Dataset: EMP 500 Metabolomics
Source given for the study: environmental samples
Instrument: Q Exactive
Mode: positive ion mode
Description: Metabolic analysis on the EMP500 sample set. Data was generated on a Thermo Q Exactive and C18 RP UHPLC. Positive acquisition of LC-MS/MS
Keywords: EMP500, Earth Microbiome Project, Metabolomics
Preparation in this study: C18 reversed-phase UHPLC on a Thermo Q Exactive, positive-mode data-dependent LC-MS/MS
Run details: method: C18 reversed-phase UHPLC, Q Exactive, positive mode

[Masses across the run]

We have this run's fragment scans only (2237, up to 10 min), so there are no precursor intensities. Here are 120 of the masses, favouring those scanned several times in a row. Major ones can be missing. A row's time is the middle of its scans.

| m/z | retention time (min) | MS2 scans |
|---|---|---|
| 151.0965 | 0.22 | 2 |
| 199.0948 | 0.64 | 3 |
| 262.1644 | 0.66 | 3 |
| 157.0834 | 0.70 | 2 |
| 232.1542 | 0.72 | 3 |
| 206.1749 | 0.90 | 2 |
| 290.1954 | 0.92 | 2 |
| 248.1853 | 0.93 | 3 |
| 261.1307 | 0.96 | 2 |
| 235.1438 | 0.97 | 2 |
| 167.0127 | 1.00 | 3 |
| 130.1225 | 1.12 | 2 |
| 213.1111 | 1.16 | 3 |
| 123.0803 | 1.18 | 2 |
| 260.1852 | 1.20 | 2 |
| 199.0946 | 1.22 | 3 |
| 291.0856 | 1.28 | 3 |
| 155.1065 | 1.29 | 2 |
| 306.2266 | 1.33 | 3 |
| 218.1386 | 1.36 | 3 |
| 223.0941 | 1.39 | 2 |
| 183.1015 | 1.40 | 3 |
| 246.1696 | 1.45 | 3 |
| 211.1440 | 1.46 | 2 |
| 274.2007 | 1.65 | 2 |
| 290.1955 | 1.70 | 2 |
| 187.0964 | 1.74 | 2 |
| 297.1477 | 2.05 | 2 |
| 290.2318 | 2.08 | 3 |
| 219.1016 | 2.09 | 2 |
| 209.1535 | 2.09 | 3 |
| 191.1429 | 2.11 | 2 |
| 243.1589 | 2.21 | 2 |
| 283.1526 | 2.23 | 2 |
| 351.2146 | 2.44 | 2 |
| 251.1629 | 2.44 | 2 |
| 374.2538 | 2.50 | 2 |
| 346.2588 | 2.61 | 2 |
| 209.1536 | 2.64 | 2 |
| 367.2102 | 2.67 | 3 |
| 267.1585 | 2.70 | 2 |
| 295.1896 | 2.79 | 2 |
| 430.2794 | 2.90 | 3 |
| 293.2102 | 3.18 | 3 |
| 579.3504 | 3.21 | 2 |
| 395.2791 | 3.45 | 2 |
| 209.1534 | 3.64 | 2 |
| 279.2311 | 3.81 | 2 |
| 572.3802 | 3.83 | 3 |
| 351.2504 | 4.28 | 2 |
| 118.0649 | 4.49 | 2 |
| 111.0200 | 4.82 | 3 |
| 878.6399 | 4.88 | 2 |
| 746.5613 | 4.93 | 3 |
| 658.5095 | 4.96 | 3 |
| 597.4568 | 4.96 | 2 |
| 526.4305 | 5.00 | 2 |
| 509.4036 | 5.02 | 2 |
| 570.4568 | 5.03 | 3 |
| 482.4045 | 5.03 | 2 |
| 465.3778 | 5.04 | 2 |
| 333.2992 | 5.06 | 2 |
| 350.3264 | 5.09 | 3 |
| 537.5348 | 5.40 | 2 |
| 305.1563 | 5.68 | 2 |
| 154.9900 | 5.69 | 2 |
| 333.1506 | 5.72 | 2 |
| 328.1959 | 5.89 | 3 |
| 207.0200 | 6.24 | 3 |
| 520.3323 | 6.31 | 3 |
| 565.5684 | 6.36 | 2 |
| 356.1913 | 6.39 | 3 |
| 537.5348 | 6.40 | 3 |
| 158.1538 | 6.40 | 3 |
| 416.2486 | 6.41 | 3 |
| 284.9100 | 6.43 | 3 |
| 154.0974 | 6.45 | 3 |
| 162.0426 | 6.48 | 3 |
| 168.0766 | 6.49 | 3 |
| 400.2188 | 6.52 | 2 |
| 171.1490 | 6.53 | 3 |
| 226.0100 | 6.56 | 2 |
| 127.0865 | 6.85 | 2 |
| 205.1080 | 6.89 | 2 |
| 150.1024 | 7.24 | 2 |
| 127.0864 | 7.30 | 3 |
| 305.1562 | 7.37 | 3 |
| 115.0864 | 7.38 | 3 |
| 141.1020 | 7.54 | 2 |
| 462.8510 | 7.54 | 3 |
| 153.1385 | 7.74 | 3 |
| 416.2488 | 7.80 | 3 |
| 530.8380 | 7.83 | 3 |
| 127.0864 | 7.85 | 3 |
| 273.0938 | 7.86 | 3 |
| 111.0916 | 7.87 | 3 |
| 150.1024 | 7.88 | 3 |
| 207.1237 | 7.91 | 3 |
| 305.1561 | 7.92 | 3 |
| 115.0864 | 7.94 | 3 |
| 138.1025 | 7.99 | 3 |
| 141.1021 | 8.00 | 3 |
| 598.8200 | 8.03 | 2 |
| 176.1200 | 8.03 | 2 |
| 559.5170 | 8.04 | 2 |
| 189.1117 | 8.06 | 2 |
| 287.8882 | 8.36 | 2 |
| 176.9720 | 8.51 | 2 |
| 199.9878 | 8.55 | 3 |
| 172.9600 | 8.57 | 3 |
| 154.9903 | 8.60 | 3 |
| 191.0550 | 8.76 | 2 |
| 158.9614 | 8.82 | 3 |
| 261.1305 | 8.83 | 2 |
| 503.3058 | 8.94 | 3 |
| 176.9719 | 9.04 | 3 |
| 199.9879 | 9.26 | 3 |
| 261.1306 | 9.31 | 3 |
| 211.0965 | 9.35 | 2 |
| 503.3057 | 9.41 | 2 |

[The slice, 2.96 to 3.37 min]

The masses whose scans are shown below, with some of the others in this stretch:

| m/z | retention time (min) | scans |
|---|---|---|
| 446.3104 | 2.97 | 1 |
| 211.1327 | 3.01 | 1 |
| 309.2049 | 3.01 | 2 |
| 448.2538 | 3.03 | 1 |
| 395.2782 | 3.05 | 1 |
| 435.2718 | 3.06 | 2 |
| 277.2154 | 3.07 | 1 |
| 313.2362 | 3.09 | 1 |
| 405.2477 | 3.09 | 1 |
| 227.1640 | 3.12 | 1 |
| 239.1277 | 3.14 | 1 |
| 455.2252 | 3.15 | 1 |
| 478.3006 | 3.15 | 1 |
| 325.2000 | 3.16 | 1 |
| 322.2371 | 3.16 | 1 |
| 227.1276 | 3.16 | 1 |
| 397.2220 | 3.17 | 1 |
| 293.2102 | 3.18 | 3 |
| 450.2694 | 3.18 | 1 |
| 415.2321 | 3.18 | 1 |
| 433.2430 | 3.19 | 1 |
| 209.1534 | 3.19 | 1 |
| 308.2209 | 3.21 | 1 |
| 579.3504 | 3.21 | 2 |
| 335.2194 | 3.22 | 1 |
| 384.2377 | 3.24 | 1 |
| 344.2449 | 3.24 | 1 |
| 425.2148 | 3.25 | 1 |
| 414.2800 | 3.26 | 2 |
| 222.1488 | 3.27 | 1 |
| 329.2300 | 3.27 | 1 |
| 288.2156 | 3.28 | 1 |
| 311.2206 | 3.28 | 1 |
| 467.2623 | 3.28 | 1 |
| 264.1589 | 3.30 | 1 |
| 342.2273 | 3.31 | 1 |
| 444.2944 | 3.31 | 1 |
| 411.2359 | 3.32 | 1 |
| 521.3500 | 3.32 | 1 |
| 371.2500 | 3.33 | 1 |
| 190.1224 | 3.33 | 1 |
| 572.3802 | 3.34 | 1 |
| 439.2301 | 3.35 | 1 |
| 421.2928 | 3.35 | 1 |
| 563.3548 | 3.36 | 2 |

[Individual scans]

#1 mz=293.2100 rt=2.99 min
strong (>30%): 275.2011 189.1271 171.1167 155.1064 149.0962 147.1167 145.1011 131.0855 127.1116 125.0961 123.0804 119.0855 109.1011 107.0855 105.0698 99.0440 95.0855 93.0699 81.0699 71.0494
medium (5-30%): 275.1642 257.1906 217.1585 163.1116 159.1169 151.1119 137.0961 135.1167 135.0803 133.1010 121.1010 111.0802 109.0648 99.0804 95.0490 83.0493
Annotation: Composition C18H29O3+; not identified further.
Fragment ions: 71.0494 = C4H7O+ | 81.0699 = C6H9+ | 83.0493 = C5H7O+ | 93.0699 = C7H9+ | 95.0490 = C6H7O+ | 95.0855 = C7H11+ | 99.0440 = C5H7O2+ | 99.0804 = C6H11O+ | 105.0698 = C8H9+ | 107.0855 = C8H11+ | 109.0648 = C7H9O+ | 109.1011 = C8H13+ | 111.0802 = C7H11O+ | 119.0855 = C9H11+ | 121.1010 = C9H13+ | 123.0804 = C8H11O+ | 125.0961 = C8H13O+ | 127.1116 = C8H15O+ | 131.0855 = C10H11+ | 133.1010 = C10H13+ | 135.0803 = C9H11O+ | 135.1167 = C10H15+ | 137.0961 = C9H13O+ | 145.1011 = C11H13+ | 147.1167 = C11H15+ | 149.0962 = C10H13O+ | 151.1119 = C10H15O+ | 155.1064 = C9H15O2+ | 159.1169 = C12H15+ | 163.1116 = C11H15O+ | 189.1271 = C13H17O+ | 217.1585 = C15H21O+ | 257.1906 = C18H25O+ | 275.2011 = C18H27O2+

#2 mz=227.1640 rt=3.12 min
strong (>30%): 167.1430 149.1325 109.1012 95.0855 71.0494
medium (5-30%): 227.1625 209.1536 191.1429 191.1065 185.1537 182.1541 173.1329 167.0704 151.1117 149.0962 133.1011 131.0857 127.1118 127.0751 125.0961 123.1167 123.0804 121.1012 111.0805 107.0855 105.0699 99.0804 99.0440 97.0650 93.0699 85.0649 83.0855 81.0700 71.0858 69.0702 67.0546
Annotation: Likely formula C13H22O3 ([M+H]+, ion C13H23O3+).
Fragment ions: 67.0546 = C5H7+ | 69.0702 = C5H9+ | 71.0494 = C4H7O+ | 71.0858 = C5H11+ | 81.0700 = C6H9+ | 83.0855 = C6H11+ | 85.0649 = C5H9O+ | 93.0699 = C7H9+ | 95.0855 = C7H11+ | 97.0650 = C6H9O+ | 99.0440 = C5H7O2+ | 99.0804 = C6H11O+ | 105.0699 = C8H9+ | 107.0855 = C8H11+ | 109.1012 = C8H13+ | 111.0805 = C7H11O+ | 121.1012 = C9H13+ | 123.0804 = C8H11O+ | 123.1167 = C9H15+ | 125.0961 = C8H13O+ | 127.0751 = C7H11O2+ | 127.1118 = C8H15O+ | 131.0857 = C10H11+ | 133.1011 = C10H13+ | 149.0962 = C10H13O+ | 149.1325 = C11H17+ | 151.1117 = C10H15O+ | 167.1430 = C11H19O+ | 173.1329 = C13H17+ | 185.1537 = C11H21O2+ | 191.1429 = C13H19O+ | 209.1536 = C13H21O2+ | 227.1625 = C13H23O3+ (precursor)

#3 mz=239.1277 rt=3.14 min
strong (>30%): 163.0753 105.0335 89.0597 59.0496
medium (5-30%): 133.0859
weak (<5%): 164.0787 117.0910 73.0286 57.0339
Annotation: Likely formula C13H18O4 ([M+H]+, ion C13H19O4+).
Structure candidates for C13H18O4 [M+H]+, most likely first: 2-[2-(2-methoxyethoxy)ethoxy]-1-phenylethanone, COCCOCCOCC(=O)c1ccccc1, p=0.14 | 1-(2-hydroxypropoxy)propan-2-yl benzoate, CC(O)COCC(C)OC(=O)c1ccccc1, p=0.09 | none of these, p=0.77
Fragment ions: 57.0339 = C3H5O+ | 59.0496 = C3H7O+ | 89.0597 = C4H9O2+ | 105.0335 = C7H5O+ | 133.0859 = C6H13O3+ | 163.0753 = C10H11O2+

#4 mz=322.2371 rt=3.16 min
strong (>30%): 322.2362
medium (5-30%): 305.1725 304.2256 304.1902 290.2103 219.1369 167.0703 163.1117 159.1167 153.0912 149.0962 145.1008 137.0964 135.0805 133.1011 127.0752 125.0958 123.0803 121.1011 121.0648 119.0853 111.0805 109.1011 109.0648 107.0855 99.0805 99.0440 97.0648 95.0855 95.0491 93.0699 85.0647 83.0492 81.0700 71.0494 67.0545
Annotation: Composition C19H32NO3+; not identified further.
Fragment ions: 67.0545 = C5H7+ | 71.0494 = C4H7O+ | 81.0700 = C6H9+ | 83.0492 = C5H7O+ | 85.0647 = C5H9O+ | 93.0699 = C7H9+ | 95.0491 = C6H7O+ | 95.0855 = C7H11+ | 97.0648 = C6H9O+ | 99.0440 = C5H7O2+ | 99.0805 = C6H11O+ | 107.0855 = C8H11+ | 109.0648 = C7H9O+ | 109.1011 = C8H13+ | 111.0805 = C7H11O+ | 119.0853 = C9H11+ | 121.0648 = C8H9O+ | 121.1011 = C9H13+ | 123.0803 = C8H11O+ | 125.0958 = C8H13O+ | 127.0752 = C7H11O2+ | 133.1011 = C10H13+ | 135.0805 = C9H11O+ | 137.0964 = C9H13O+ | 145.1008 = C11H13+ | 149.0962 = C10H13O+ | 153.0912 = C9H13O2+ | 159.1167 = C12H15+ | 163.1117 = C11H15O+ | 167.0703 = C9H11O3+ | 219.1369 = C14H19O2+ | 290.2103 = C18H28NO2+ | 304.2256 = C19H30NO2+ | 322.2362 = C19H32NO3+ (precursor)

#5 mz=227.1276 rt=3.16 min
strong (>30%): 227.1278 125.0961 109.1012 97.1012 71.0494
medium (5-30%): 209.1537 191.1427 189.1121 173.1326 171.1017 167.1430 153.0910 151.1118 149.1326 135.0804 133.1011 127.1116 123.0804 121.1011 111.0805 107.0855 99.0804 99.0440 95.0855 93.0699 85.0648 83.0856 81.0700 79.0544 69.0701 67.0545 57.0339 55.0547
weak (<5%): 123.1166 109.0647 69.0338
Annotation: Composition C12H19O4+; not identified further. Possibly formed in the source.
Fragment ions: 55.0547 = C4H7+ | 57.0339 = C3H5O+ | 67.0545 = C5H7+ | 69.0338 = C4H5O+ | 69.0701 = C5H9+ | 71.0494 = C4H7O+ | 79.0544 = C6H7+ | 81.0700 = C6H9+ | 83.0856 = C6H11+ | 85.0648 = C5H9O+ | 93.0699 = C7H9+ | 95.0855 = C7H11+ | 97.1012 = C7H13+ | 99.0440 = C5H7O2+ | 99.0804 = C6H11O+ | 107.0855 = C8H11+ | 109.0647 = C7H9O+ | 109.1012 = C8H13+ | 111.0805 = C7H11O+ | 121.1011 = C9H13+ | 123.0804 = C8H11O+ | 123.1166 = C9H15+ | 125.0961 = C8H13O+ | 127.1116 = C8H15O+ | 133.1011 = C10H13+ | 135.0804 = C9H11O+ | 149.1326 = C11H17+ | 151.1118 = C10H15O+ | 153.0910 = C9H13O2+ | 171.1017 = C9H15O3+ | 189.1121 = C9H17O4+ | 227.1278 = C12H19O4+ (precursor)

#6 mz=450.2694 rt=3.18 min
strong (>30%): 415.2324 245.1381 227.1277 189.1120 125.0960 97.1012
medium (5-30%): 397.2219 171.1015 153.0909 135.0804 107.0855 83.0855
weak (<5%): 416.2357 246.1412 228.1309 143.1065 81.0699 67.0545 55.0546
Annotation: Ion formula probably C21H40NO9+.
Fragment ions: 55.0546 = C4H7+ | 67.0545 = C5H7+ | 83.0855 = C6H11+ | 97.1012 = C7H13+ | 107.0855 = C8H11+ | 125.0960 = C8H13O+ | 135.0804 = C9H11O+ | 153.0909 = C9H13O2+ | 171.1015 = C9H15O3+ | 189.1120 = C9H17O4+ | 227.1277 = C12H19O4+ | 245.1381 = C12H21O5+ | 397.2219 = C21H33O7+ | 415.2324 = C21H35O8+

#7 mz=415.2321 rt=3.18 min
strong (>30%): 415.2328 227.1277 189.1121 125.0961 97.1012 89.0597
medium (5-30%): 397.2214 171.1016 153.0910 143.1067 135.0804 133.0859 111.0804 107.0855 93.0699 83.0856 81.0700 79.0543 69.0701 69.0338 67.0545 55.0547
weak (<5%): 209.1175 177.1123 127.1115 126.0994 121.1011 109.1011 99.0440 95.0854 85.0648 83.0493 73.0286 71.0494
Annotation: Composition C21H35O8+; not identified further.
Fragment ions: 55.0547 = C4H7+ | 67.0545 = C5H7+ | 69.0338 = C4H5O+ | 69.0701 = C5H9+ | 79.0543 = C6H7+ | 81.0700 = C6H9+ | 83.0493 = C5H7O+ | 83.0856 = C6H11+ | 89.0597 = C4H9O2+ | 93.0699 = C7H9+ | 97.1012 = C7H13+ | 99.0440 = C5H7O2+ | 107.0855 = C8H11+ | 109.1011 = C8H13+ | 111.0804 = C7H11O+ | 125.0961 = C8H13O+ | 133.0859 = C6H13O3+ | 135.0804 = C9H11O+ | 143.1067 = C8H15O2+ | 153.0910 = C9H13O2+ | 171.1016 = C9H15O3+ | 189.1121 = C9H17O4+ | 209.1175 = C12H17O3+ | 227.1277 = C12H19O4+ | 397.2214 = C21H33O7+ | 415.2328 = C21H35O8+ (precursor)

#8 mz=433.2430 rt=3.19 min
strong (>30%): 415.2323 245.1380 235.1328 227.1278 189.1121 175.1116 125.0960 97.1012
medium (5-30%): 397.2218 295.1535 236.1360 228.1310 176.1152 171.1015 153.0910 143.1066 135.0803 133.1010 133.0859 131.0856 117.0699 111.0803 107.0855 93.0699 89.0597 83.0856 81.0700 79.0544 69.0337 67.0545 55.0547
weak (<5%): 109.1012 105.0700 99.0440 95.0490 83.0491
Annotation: Ion formula probably C21H37O9+.
Fragment ions: 55.0547 = C4H7+ | 67.0545 = C5H7+ | 69.0337 = C4H5O+ | 79.0544 = C6H7+ | 81.0700 = C6H9+ | 83.0491 = C5H7O+ | 83.0856 = C6H11+ | 89.0597 = C4H9O2+ | 93.0699 = C7H9+ | 95.0490 = C6H7O+ | 97.1012 = C7H13+ | 99.0440 = C5H7O2+ | 105.0700 = C8H9+ | 107.0855 = C8H11+ | 109.1012 = C8H13+ | 111.0803 = C7H11O+ | 117.0699 = C9H9+ | 125.0960 = C8H13O+ | 131.0856 = C10H11+ | 133.0859 = C6H13O3+ | 133.1010 = C10H13+ | 135.0803 = C9H11O+ | 143.1066 = C8H15O2+ | 153.0910 = C9H13O2+ | 171.1015 = C9H15O3+ | 175.1116 = C12H15O+ | 189.1121 = C9H17O4+ | 227.1278 = C12H19O4+ | 235.1328 = C14H19O3+ | 245.1380 = C12H21O5+ | 397.2218 = C21H33O7+ | 415.2323 = C21H35O8+

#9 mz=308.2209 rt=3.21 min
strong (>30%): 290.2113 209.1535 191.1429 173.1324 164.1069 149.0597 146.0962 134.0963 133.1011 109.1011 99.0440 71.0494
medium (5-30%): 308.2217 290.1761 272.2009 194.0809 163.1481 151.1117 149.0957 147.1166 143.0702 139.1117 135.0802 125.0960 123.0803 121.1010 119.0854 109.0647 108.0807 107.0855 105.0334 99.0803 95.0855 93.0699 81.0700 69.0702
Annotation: Composition C18H30NO3+; not identified further.
Fragment ions: 69.0702 = C5H9+ | 71.0494 = C4H7O+ | 81.0700 = C6H9+ | 93.0699 = C7H9+ | 95.0855 = C7H11+ | 99.0440 = C5H7O2+ | 99.0803 = C6H11O+ | 105.0334 = C7H5O+ | 107.0855 = C8H11+ | 108.0807 = C7H10N+ | 109.0647 = C7H9O+ | 109.1011 = C8H13+ | 119.0854 = C9H11+ | 121.1010 = C9H13+ | 123.0803 = C8H11O+ | 125.0960 = C8H13O+ | 133.1011 = C10H13+ | 134.0963 = C9H12N+ | 135.0802 = C9H11O+ | 139.1117 = C9H15O+ | 143.0702 = C7H11O3+ | 146.0962 = C10H12N+ | 147.1166 = C11H15+ | 149.0597 = C9H9O2+ | 149.0957 = C10H13O+ | 151.1117 = C10H15O+ | 163.1481 = C12H19+ | 164.1069 = C10H14NO+ | 173.1324 = C13H17+ | 191.1429 = C13H19O+ | 194.0809 = C10H12NO3+ | 209.1535 = C13H21O2+ | 272.2009 = C18H26NO+ | 290.2113 = C18H28NO2+ | 308.2217 = C18H30NO3+ (precursor)

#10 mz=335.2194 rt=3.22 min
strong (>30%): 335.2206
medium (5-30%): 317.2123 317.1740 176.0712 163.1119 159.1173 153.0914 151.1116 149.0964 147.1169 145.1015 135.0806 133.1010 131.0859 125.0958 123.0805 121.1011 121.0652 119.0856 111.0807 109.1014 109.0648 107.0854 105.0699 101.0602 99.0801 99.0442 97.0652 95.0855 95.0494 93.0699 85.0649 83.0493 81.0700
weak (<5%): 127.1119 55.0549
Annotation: Composition C20H31O4+; not identified further.
Fragment ions: 55.0549 = C4H7+ | 81.0700 = C6H9+ | 83.0493 = C5H7O+ | 85.0649 = C5H9O+ | 93.0699 = C7H9+ | 95.0494 = C6H7O+ | 95.0855 = C7H11+ | 97.0652 = C6H9O+ | 99.0442 = C5H7O2+ | 99.0801 = C6H11O+ | 101.0602 = C5H9O2+ | 105.0699 = C8H9+ | 107.0854 = C8H11+ | 109.0648 = C7H9O+ | 109.1014 = C8H13+ | 111.0807 = C7H11O+ | 119.0856 = C9H11+ | 121.0652 = C8H9O+ | 121.1011 = C9H13+ | 123.0805 = C8H11O+ | 125.0958 = C8H13O+ | 127.1119 = C8H15O+ | 131.0859 = C10H11+ | 133.1010 = C10H13+ | 135.0806 = C9H11O+ | 145.1015 = C11H13+ | 147.1169 = C11H15+ | 149.0964 = C10H13O+ | 151.1116 = C10H15O+ | 153.0914 = C9H13O2+ | 159.1173 = C12H15+ | 163.1119 = C11H15O+ | 317.2123 = C20H29O3+ | 335.2206 = C20H31O4+ (precursor)

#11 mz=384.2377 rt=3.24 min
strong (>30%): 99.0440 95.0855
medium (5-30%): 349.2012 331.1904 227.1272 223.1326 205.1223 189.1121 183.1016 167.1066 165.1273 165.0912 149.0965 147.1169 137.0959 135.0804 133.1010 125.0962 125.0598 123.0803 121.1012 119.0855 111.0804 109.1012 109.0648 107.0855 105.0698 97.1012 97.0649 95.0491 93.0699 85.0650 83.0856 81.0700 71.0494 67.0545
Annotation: Likely formula C20H30O6 ([M+NH4]+, ion C20H34NO6+).
Fragment ions: 67.0545 = C5H7+ | 71.0494 = C4H7O+ | 81.0700 = C6H9+ | 83.0856 = C6H11+ | 85.0650 = C5H9O+ | 93.0699 = C7H9+ | 95.0491 = C6H7O+ | 95.0855 = C7H11+ | 97.0649 = C6H9O+ | 97.1012 = C7H13+ | 99.0440 = C5H7O2+ | 105.0698 = C8H9+ | 107.0855 = C8H11+ | 109.0648 = C7H9O+ | 109.1012 = C8H13+ | 111.0804 = C7H11O+ | 119.0855 = C9H11+ | 121.1012 = C9H13+ | 123.0803 = C8H11O+ | 125.0598 = C7H9O2+ | 125.0962 = C8H13O+ | 133.1010 = C10H13+ | 135.0804 = C9H11O+ | 137.0959 = C9H13O+ | 147.1169 = C11H15+ | 149.0965 = C10H13O+ | 165.0912 = C10H13O2+ | 165.1273 = C11H17O+ | 167.1066 = C10H15O2+ | 183.1016 = C10H15O3+ | 189.1121 = C9H17O4+ | 205.1223 = C13H17O2+ | 223.1326 = C13H19O3+ | 227.1272 = C12H19O4+ | 331.1904 = C20H27O4+ | 349.2012 = C20H29O5+

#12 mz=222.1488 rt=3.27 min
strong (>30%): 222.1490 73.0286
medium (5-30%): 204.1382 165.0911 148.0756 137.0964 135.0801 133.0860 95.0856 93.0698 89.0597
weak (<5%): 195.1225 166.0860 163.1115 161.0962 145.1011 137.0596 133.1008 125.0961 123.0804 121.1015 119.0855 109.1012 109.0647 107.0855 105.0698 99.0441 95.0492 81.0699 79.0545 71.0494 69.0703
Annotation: Composition C13H20NO2+; not identified further.
Fragment ions: 71.0494 = C4H7O+ | 73.0286 = C3H5O2+ | 79.0545 = C6H7+ | 81.0699 = C6H9+ | 93.0698 = C7H9+ | 95.0492 = C6H7O+ | 95.0856 = C7H11+ | 99.0441 = C5H7O2+ | 105.0698 = C8H9+ | 107.0855 = C8H11+ | 109.0647 = C7H9O+ | 109.1012 = C8H13+ | 119.0855 = C9H11+ | 121.1015 = C9H13+ | 123.0804 = C8H11O+ | 125.0961 = C8H13O+ | 133.1008 = C10H13+ | 135.0801 = C9H11O+ | 137.0596 = C8H9O2+ | 137.0964 = C9H13O+ | 145.1011 = C11H13+ | 148.0756 = C9H10NO+ | 161.0962 = C11H13O+ | 163.1115 = C11H15O+ | 165.0911 = C10H13O2+ | 166.0860 = C9H12NO2+ | 204.1382 = C13H18NO+ | 222.1490 = C13H20NO2+ (precursor)

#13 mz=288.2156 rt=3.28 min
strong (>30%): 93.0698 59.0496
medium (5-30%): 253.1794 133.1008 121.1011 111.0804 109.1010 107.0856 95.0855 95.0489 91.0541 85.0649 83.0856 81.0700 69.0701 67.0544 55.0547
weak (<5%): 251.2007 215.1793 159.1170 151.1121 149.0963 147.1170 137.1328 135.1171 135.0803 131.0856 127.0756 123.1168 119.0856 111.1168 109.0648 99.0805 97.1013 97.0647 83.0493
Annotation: Likely formula C15H26O4 ([M+NH4]+, ion C15H30NO4+).
Fragment ions: 55.0547 = C4H7+ | 59.0496 = C3H7O+ | 67.0544 = C5H7+ | 69.0701 = C5H9+ | 81.0700 = C6H9+ | 83.0493 = C5H7O+ | 83.0856 = C6H11+ | 85.0649 = C5H9O+ | 91.0541 = C7H7+ | 93.0698 = C7H9+ | 95.0489 = C6H7O+ | 95.0855 = C7H11+ | 97.0647 = C6H9O+ | 99.0805 = C6H11O+ | 107.0856 = C8H11+ | 109.0648 = C7H9O+ | 109.1010 = C8H13+ | 111.0804 = C7H11O+ | 119.0856 = C9H11+ | 121.1011 = C9H13+ | 127.0756 = C7H11O2+ | 133.1008 = C10H13+ | 135.1171 = C10H15+ | 147.1170 = C11H15+ | 151.1121 = C10H15O+ | 159.1170 = C12H15+ | 253.1794 = C15H25O3+

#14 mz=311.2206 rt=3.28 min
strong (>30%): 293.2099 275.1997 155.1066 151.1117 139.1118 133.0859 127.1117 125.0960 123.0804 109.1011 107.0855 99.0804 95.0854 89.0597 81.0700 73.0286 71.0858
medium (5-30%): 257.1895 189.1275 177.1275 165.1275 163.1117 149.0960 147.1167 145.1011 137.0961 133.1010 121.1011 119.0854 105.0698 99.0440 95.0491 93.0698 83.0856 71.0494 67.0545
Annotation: Composition C18H31O4+; not identified further.
Fragment ions: 67.0545 = C5H7+ | 71.0494 = C4H7O+ | 71.0858 = C5H11+ | 73.0286 = C3H5O2+ | 81.0700 = C6H9+ | 83.0856 = C6H11+ | 93.0698 = C7H9+ | 95.0491 = C6H7O+ | 95.0854 = C7H11+ | 99.0440 = C5H7O2+ | 99.0804 = C6H11O+ | 105.0698 = C8H9+ | 107.0855 = C8H11+ | 109.1011 = C8H13+ | 119.0854 = C9H11+ | 121.1011 = C9H13+ | 123.0804 = C8H11O+ | 125.0960 = C8H13O+ | 127.1117 = C8H15O+ | 133.1010 = C10H13+ | 137.0961 = C9H13O+ | 139.1118 = C9H15O+ | 145.1011 = C11H13+ | 147.1167 = C11H15+ | 149.0960 = C10H13O+ | 151.1117 = C10H15O+ | 155.1066 = C9H15O2+ | 163.1117 = C11H15O+ | 165.1275 = C11H17O+ | 177.1275 = C12H17O+ | 257.1895 = C18H25O+ | 275.1997 = C18H27O2+ | 293.2099 = C18H29O3+

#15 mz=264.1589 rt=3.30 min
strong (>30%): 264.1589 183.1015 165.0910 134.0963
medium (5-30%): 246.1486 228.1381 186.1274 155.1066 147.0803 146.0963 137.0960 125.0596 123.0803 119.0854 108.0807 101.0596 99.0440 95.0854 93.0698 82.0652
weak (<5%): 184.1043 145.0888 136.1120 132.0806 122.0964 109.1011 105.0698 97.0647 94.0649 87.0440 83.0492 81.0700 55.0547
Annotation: Composition C15H22NO3+; not identified further.
Fragment ions: 55.0547 = C4H7+ | 82.0652 = C5H8N+ | 93.0698 = C7H9+ | 95.0854 = C7H11+ | 97.0647 = C6H9O+ | 99.0440 = C5H7O2+ | 101.0596 = C5H9O2+ | 108.0807 = C7H10N+ | 109.1011 = C8H13+ | 119.0854 = C9H11+ | 123.0803 = C8H11O+ | 125.0596 = C7H9O2+ | 134.0963 = C9H12N+ | 136.1120 = C9H14N+ | 137.0960 = C9H13O+ | 146.0963 = C10H12N+ | 147.0803 = C10H11O+ | 155.1066 = C9H15O2+ | 165.0910 = C10H13O2+ | 183.1015 = C10H15O3+ | 186.1274 = C13H16N+ | 228.1381 = C15H18NO+ | 246.1486 = C15H20NO2+ | 264.1589 = C15H22NO3+ (precursor)

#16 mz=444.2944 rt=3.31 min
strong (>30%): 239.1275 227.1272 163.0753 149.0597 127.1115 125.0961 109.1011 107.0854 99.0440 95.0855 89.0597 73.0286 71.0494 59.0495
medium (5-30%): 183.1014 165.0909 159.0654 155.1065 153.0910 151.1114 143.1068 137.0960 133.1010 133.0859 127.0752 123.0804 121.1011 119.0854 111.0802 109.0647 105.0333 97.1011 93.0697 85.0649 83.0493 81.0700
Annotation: Likely formula C23H38O7 ([M+NH4]+, ion C23H42NO7+).
Fragment ions: 59.0495 = C3H7O+ | 71.0494 = C4H7O+ | 73.0286 = C3H5O2+ | 81.0700 = C6H9+ | 83.0493 = C5H7O+ | 85.0649 = C5H9O+ | 89.0597 = C4H9O2+ | 93.0697 = C7H9+ | 95.0855 = C7H11+ | 97.1011 = C7H13+ | 99.0440 = C5H7O2+ | 105.0333 = C7H5O+ | 107.0854 = C8H11+ | 109.0647 = C7H9O+ | 109.1011 = C8H13+ | 111.0802 = C7H11O+ | 119.0854 = C9H11+ | 121.1011 = C9H13+ | 123.0804 = C8H11O+ | 125.0961 = C8H13O+ | 127.0752 = C7H11O2+ | 127.1115 = C8H15O+ | 133.0859 = C6H13O3+ | 133.1010 = C10H13+ | 137.0960 = C9H13O+ | 143.1068 = C8H15O2+ | 149.0597 = C9H9O2+ | 151.1114 = C10H15O+ | 153.0910 = C9H13O2+ | 155.1065 = C9H15O2+ | 159.0654 = C7H11O4+ | 163.0753 = C10H11O2+ | 165.0909 = C10H13O2+ | 183.1014 = C10H15O3+ | 227.1272 = C12H19O4+ | 239.1275 = C13H19O4+

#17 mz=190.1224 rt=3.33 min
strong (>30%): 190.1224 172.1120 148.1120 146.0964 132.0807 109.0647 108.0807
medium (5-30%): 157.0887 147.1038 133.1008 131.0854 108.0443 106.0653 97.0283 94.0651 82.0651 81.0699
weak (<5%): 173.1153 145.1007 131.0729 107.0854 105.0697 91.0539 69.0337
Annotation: Likely formula C12H15NO ([M+H]+, ion C12H16NO+).
Fragment ions: 81.0699 = C6H9+ | 82.0651 = C5H8N+ | 94.0651 = C6H8N+ | 105.0697 = C8H9+ | 106.0653 = C7H8N+ | 107.0854 = C8H11+ | 108.0443 = C6H6NO+ | 108.0807 = C7H10N+ | 109.0647 = C7H9O+ | 131.0854 = C10H11+ | 132.0807 = C9H10N+ | 133.1008 = C10H13+ | 145.1007 = C11H13+ | 146.0964 = C10H12N+ | 147.1038 = C10H13N+• | 148.1120 = C10H14N+ | 172.1120 = C12H14N+ | 190.1224 = C12H16NO+ (precursor)

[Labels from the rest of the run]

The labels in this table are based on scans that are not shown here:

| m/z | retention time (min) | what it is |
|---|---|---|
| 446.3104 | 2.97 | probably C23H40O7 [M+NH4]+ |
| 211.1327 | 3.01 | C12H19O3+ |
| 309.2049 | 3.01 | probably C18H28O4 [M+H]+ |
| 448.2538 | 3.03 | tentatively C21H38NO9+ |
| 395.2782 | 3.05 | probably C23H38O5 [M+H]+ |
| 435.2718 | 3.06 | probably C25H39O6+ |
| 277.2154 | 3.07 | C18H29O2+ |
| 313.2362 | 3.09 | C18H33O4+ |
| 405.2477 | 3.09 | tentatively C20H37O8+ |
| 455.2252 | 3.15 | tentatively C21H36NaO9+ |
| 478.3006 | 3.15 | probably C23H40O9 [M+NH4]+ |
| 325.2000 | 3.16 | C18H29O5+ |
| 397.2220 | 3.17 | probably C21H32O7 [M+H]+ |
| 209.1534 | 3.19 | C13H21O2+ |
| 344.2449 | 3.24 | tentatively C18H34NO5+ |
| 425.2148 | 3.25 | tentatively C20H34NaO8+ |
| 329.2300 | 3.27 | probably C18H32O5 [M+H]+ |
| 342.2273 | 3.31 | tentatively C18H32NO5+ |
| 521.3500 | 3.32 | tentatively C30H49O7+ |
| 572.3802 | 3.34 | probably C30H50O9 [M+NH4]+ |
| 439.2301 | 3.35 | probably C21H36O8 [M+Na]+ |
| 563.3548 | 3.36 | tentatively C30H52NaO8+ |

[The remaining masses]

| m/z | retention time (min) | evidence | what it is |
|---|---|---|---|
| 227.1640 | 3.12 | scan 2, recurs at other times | probably C13H22O3 [M+H]+ (perhaps background, or a peak's tail) |
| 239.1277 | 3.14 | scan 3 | probably C13H18O4 [M+H]+ |
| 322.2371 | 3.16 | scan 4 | C19H32NO3+ |
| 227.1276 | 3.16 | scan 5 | C12H19O4+ |
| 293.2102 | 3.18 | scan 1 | C18H29O3+ |
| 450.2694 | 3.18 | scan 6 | tentatively C21H40NO9+ |
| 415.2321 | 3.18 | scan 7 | C21H35O8+ |
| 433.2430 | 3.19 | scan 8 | tentatively C21H37O9+ |
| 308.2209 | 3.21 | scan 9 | C18H30NO3+ |
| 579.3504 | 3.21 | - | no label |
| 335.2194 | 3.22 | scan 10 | C20H31O4+ |
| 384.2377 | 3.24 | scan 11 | probably C20H30O6 [M+NH4]+ |
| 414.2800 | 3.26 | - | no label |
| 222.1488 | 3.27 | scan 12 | C13H20NO2+ |
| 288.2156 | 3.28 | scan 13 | probably C15H26O4 [M+NH4]+ |
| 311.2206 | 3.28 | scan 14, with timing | probably [M+H-H2O]+ of the molecule that gives 329.2300 (C18H32O5) |
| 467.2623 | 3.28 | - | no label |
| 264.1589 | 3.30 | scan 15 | C15H22NO3+ |
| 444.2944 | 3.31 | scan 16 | probably C23H38O7 [M+NH4]+ |
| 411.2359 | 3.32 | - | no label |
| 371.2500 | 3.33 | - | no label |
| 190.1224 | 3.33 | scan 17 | probably C12H15NO [M+H]+ |
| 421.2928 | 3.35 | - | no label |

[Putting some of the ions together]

- At 3.27 min, 2 masses probably come from one molecule, C18H32O5: 329.2300 [M+H]+ and 311.2206 [M+H-H2O]+.